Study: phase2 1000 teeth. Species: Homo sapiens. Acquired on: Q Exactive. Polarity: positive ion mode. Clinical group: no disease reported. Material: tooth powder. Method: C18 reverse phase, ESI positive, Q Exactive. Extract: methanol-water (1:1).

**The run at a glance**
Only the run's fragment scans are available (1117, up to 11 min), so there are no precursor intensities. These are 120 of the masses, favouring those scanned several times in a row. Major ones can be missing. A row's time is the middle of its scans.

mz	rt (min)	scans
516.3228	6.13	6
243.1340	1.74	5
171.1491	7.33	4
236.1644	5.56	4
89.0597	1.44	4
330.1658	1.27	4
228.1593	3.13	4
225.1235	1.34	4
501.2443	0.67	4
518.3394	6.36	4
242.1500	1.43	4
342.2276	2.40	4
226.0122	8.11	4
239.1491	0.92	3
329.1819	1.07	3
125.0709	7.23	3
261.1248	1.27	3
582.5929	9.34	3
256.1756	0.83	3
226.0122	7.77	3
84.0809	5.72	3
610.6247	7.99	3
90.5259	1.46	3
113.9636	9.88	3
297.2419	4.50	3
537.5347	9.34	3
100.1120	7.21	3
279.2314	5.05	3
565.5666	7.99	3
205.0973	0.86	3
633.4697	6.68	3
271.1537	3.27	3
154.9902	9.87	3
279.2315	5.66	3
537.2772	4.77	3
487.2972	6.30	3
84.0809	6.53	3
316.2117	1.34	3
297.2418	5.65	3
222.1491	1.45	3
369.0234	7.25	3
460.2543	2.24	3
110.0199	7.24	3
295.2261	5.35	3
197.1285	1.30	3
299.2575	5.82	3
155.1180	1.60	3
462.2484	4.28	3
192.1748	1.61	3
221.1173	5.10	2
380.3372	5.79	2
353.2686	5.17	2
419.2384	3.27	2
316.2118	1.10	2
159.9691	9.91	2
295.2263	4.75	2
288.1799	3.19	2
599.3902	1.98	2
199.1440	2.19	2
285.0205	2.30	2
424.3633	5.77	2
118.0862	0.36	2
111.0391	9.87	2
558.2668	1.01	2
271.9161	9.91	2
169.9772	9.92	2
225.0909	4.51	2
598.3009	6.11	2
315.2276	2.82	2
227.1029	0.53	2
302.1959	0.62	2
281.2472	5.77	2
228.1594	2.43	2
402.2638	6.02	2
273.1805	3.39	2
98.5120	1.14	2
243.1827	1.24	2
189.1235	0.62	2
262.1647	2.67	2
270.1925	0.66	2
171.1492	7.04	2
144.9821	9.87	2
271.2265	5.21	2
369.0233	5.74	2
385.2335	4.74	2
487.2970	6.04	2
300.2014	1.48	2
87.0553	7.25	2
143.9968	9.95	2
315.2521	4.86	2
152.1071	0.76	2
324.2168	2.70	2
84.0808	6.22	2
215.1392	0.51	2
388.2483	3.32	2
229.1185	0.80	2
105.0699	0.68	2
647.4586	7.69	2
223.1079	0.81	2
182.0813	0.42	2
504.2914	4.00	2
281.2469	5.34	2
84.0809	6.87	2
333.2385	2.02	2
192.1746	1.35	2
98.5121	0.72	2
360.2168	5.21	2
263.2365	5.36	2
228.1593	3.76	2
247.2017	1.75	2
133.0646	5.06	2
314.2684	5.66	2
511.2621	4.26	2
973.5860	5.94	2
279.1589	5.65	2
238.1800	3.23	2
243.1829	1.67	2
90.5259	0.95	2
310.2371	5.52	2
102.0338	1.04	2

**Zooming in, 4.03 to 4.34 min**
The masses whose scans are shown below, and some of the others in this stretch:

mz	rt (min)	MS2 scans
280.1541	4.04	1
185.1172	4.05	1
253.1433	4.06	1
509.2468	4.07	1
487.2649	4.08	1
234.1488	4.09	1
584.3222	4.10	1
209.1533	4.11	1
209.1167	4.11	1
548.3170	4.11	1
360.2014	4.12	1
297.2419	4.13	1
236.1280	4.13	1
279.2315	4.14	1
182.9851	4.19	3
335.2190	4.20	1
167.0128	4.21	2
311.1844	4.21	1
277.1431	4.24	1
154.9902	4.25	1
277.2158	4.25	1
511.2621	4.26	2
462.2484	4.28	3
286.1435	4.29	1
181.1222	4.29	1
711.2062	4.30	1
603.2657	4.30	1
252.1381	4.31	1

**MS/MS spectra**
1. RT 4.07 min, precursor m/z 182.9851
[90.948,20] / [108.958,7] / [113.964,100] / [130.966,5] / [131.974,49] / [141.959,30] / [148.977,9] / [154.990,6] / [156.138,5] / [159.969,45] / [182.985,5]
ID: Likely inorganic or metal-containing ion.

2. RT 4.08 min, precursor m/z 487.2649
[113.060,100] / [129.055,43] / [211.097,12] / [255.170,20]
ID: C23H39N2O9+; most likely C23H38N2O9 as [M+H]+. No structure assigned. Likely class: Carboxylic acids and derivatives.
Fragment ions:
  113.060: C6H9O2+
  129.055: C6H9O3+
  211.097: C11H15O4+
  255.170: C13H23N2O3+

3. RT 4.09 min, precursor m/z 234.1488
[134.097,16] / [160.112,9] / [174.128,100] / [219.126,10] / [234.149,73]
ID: Ion formula C14H20NO2+; adduct and structure open.
Fragment ions:
  134.097: C9H12N+
  160.112: C11H14N+ (loss of C3H6O2)
  174.128: C12H16N+ (loss of C2H4O2)
  234.149: precursor

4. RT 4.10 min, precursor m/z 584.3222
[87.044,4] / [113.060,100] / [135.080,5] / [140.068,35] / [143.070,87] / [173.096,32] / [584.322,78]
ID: Low-mass fragments fit 143.070 C7H11O3+, 113.060 C6H9O2+. Tentative formulas, best first: C28H51NNaO8S+, score 0.27.

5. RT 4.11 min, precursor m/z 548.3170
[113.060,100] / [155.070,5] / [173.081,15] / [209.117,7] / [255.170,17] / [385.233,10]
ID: Tentative formulas, best first: C25H46N3O10+, score 0.65. Under C25H46N3O10+: fragments: 385.233 C19H33N2O6+, 255.170 C13H23N2O3+, 209.117 C12H17O3+, 173.081 C8H13O4+, 155.070 C8H11O3+, 113.060 C6H9O2+.

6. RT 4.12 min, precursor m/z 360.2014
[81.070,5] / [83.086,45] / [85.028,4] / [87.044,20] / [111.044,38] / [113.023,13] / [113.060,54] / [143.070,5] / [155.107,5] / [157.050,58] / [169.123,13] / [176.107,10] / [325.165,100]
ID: Best ion formula, uncertain: C17H30NO7+.
Fragment ions:
  81.070: C6H9+
  83.086: C6H11+
  85.028: C4H5O2+
  87.044: C4H7O2+
  111.044: C6H7O2+
  113.023: C5H5O3+
  113.060: C6H9O2+
  143.070: C7H11O3+
  155.107: C9H15O2+
  157.050: C7H9O4+
  169.123: C10H17O2+
  176.107: C11H14NO+
  325.165: C17H25O6+ (loss of H2O + NH3)

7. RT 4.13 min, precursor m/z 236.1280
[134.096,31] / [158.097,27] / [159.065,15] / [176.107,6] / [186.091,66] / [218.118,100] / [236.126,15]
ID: C13H18NO3+; most likely C13H17NO3 as [M+H]+. No structure assigned.
Fragment ions:
  134.096: C9H12N+
  158.097: C11H12N+ (loss of C2H6O3)
  176.107: C11H14NO+ (loss of C2H4O2)
  186.091: C12H12NO+
  218.118: C13H16NO2+ (loss of H2O)
  236.126: precursor

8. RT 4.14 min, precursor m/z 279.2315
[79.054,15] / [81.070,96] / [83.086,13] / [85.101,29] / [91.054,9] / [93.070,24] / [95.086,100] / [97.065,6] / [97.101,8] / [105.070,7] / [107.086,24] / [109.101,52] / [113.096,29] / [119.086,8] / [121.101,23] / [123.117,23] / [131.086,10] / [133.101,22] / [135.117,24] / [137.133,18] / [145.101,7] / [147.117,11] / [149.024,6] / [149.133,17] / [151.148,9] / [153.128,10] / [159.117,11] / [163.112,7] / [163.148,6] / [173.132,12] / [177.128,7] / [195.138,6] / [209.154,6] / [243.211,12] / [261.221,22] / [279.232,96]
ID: Ion formula C18H31O2+; adduct and structure open.
Fragment ions:
  79.054: C6H7+
  81.070: C6H9+
  83.086: C6H11+
  85.101: C6H13+
  91.054: C7H7+
  93.070: C7H9+
  95.086: C7H11+
  97.065: C6H9O+
  97.101: C7H13+
  105.070: C8H9+
  107.086: C8H11+
  109.101: C8H13+
  113.096: C7H13O+
  119.086: C9H11+
  121.101: C9H13+
  123.117: C9H15+
  131.086: C10H11+
  133.101: C10H13+
  135.117: C10H15+
  137.133: C10H17+
  145.101: C11H13+
  147.117: C11H15+
  149.133: C11H17+
  151.148: C11H19+
  153.128: C10H17O+
  163.112: C11H15O+
  163.148: C12H19+
  177.128: C12H17O+
  195.138: C12H19O2+ (loss of C6H12)
  209.154: C13H21O2+ (loss of C5H10)
  243.211: C18H27+ (loss of 2 H2O)
  261.221: C18H29O+ (loss of H2O)
  279.232: precursor

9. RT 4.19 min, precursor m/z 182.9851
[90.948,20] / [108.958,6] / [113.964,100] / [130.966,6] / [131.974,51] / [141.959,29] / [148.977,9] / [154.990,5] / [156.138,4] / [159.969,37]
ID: Likely inorganic or metal-containing ion.

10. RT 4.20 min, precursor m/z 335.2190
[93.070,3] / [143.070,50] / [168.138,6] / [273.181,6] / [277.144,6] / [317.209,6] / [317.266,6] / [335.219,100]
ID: Best ion formula, uncertain: C18H32NaO4+.
Fragment ions:
  93.070: C7H9+
  143.070: C7H11O3+
  317.209: C18H30NaO3+ (loss of H2O)
  335.219: precursor

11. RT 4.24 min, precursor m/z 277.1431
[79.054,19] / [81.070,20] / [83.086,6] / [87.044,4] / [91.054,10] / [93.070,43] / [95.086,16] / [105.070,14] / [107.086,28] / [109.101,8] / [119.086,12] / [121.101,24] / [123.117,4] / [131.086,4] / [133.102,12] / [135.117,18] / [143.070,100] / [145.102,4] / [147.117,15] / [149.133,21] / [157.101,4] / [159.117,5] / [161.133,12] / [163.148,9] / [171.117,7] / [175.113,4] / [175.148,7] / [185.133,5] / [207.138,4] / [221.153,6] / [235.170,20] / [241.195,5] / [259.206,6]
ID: Ion formula C16H21O4+; adduct and structure open. May be an in-source fragment.
Fragment ions:
  79.054: C6H7+
  81.070: C6H9+
  83.086: C6H11+
  87.044: C4H7O2+
  91.054: C7H7+
  93.070: C7H9+
  95.086: C7H11+
  105.070: C8H9+
  107.086: C8H11+
  109.101: C8H13+
  119.086: C9H11+
  121.101: C9H13+
  123.117: C9H15+
  131.086: C10H11+
  133.102: C10H13+
  135.117: C10H15+
  143.070: C7H11O3+
  145.102: C11H13+
  147.117: C11H15+
  149.133: C11H17+
  157.101: C12H13+
  159.117: C12H15+
  161.133: C12H17+
  163.148: C12H19+
  171.117: C13H15+
  175.113: C12H15O+
  175.148: C13H19+
  185.133: C14H17+ (loss of C2H4O4)
  207.138: C13H19O2+ (loss of C3H2O2)
  221.153: C14H21O2+ (loss of C2O2)

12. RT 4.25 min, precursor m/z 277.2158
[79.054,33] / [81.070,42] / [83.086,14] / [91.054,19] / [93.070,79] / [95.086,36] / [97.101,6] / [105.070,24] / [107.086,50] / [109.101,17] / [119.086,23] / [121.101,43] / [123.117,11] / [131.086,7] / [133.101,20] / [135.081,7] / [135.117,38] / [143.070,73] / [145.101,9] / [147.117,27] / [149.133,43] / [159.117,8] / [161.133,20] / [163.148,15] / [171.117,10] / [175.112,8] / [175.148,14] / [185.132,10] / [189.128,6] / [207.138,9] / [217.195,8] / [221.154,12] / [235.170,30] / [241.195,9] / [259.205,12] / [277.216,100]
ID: Ion formula C18H29O2+; adduct and structure open. Likely class: Prenol lipids.
Fragment ions:
  79.054: C6H7+
  81.070: C6H9+
  83.086: C6H11+
  91.054: C7H7+
  93.070: C7H9+
  95.086: C7H11+
  97.101: C7H13+
  105.070: C8H9+
  107.086: C8H11+
  109.101: C8H13+
  119.086: C9H11+
  121.101: C9H13+
  123.117: C9H15+
  131.086: C10H11+
  133.101: C10H13+
  135.081: C9H11O+
  135.117: C10H15+
  145.101: C11H13+
  147.117: C11H15+
  149.133: C11H17+
  159.117: C12H15+
  161.133: C12H17+
  163.148: C12H19+
  175.112: C12H15O+
  175.148: C13H19+
  189.128: C13H17O+ (loss of C5H12O)
  207.138: C13H19O2+ (loss of C5H10)
  217.195: C16H25+ (loss of C2H4O2)
  221.154: C14H21O2+ (loss of C4H8)
  235.170: C15H23O2+ (loss of C3H6)
  241.195: C18H25+ (loss of 2 H2O)
  259.205: C18H27O+ (loss of H2O)
  277.216: precursor

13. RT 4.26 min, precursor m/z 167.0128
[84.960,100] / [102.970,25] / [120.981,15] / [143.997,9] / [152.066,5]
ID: Likely inorganic or metal-containing ion.

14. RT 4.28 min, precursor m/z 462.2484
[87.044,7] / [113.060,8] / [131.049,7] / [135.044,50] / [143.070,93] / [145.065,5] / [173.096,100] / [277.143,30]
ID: C25H36NO7+; most likely C25H32O7 as [M+NH4]+. No structure assigned. Likely class: Benzene and substituted derivatives.
Candidates for C25H32O7 [M+NH4]+, with the chance of each:
  C=C(C)C(=O)OCC(O)COc1ccc(C(C)(C)c2ccc(OCC(O)CO)cc2)cc1 (in silico): 0.22
  something else: 0.78
Fragment ions:
  87.044: C4H7O2+
  113.060: C6H9O2+
  131.049: C9H7O+
  135.044: C8H7O2+
  143.070: C7H11O3+
  145.065: C10H9O+
  173.096: C12H13O+
  277.143: C16H21O4+

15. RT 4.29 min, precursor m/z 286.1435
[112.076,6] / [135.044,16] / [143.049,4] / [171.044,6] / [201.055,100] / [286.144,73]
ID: [M+H]+, C17H19NO3, O=C(C=CC=Cc1ccc2c(c1)OCO2)N1CCCCC1, Piperine [level 2] No standard was run, so an isomer is possible. Belongs to Alkaloids and derivatives.
Fragment ions:
  112.076: C6H10NO+ (piece *C(=O)N1CCCCC1)
  135.044: C8H7O2+
  143.049: C10H7O+
  171.044: C11H7O2+
  201.055: C12H9O3+ (piece *C(=O)C=CC=Cc1ccc2c(c1)OCO2)
  286.144: precursor

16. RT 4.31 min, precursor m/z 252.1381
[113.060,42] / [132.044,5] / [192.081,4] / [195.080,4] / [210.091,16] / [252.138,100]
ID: Ion formula C17H18NO+; adduct and structure open. This scan alone may not settle the call.

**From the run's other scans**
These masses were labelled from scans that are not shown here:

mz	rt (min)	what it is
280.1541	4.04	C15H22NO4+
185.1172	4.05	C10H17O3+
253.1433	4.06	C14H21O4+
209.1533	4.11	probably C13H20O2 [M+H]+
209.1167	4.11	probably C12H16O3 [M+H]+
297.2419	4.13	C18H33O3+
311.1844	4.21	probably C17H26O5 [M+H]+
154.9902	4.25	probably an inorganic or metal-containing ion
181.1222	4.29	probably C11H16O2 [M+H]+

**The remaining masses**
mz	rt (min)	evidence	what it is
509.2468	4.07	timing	probably [M+Na]+ of the molecule that gives 487.2649 (C23H38N2O9)
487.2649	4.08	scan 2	probably C23H38N2O9 [M+H]+
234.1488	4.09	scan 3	C14H20NO2+
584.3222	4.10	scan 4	unlabelled
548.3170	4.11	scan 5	unlabelled
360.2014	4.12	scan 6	tentatively C17H30NO7+
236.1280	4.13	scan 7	probably C13H17NO3 [M+H]+
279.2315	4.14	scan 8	C18H31O2+
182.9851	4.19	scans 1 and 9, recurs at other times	probably an inorganic or metal-containing ion (perhaps background, or a peak's tail)
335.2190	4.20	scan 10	tentatively C18H32NaO4+
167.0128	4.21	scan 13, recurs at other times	probably an inorganic or metal-containing ion (perhaps background, or a peak's tail)
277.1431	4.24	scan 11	C16H21O4+
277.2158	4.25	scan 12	C18H29O2+
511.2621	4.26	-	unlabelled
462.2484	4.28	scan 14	probably C25H32O7 [M+NH4]+
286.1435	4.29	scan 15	putatively Piperine, C17H19NO3 [M+H]+
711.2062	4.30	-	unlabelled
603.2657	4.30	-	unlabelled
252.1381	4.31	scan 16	probably C17H18NO+

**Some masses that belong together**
- At 4.08 min, 2 masses probably come from one molecule, C23H38N2O9: 487.2649 [M+H]+ and 509.2468 [M+Na]+.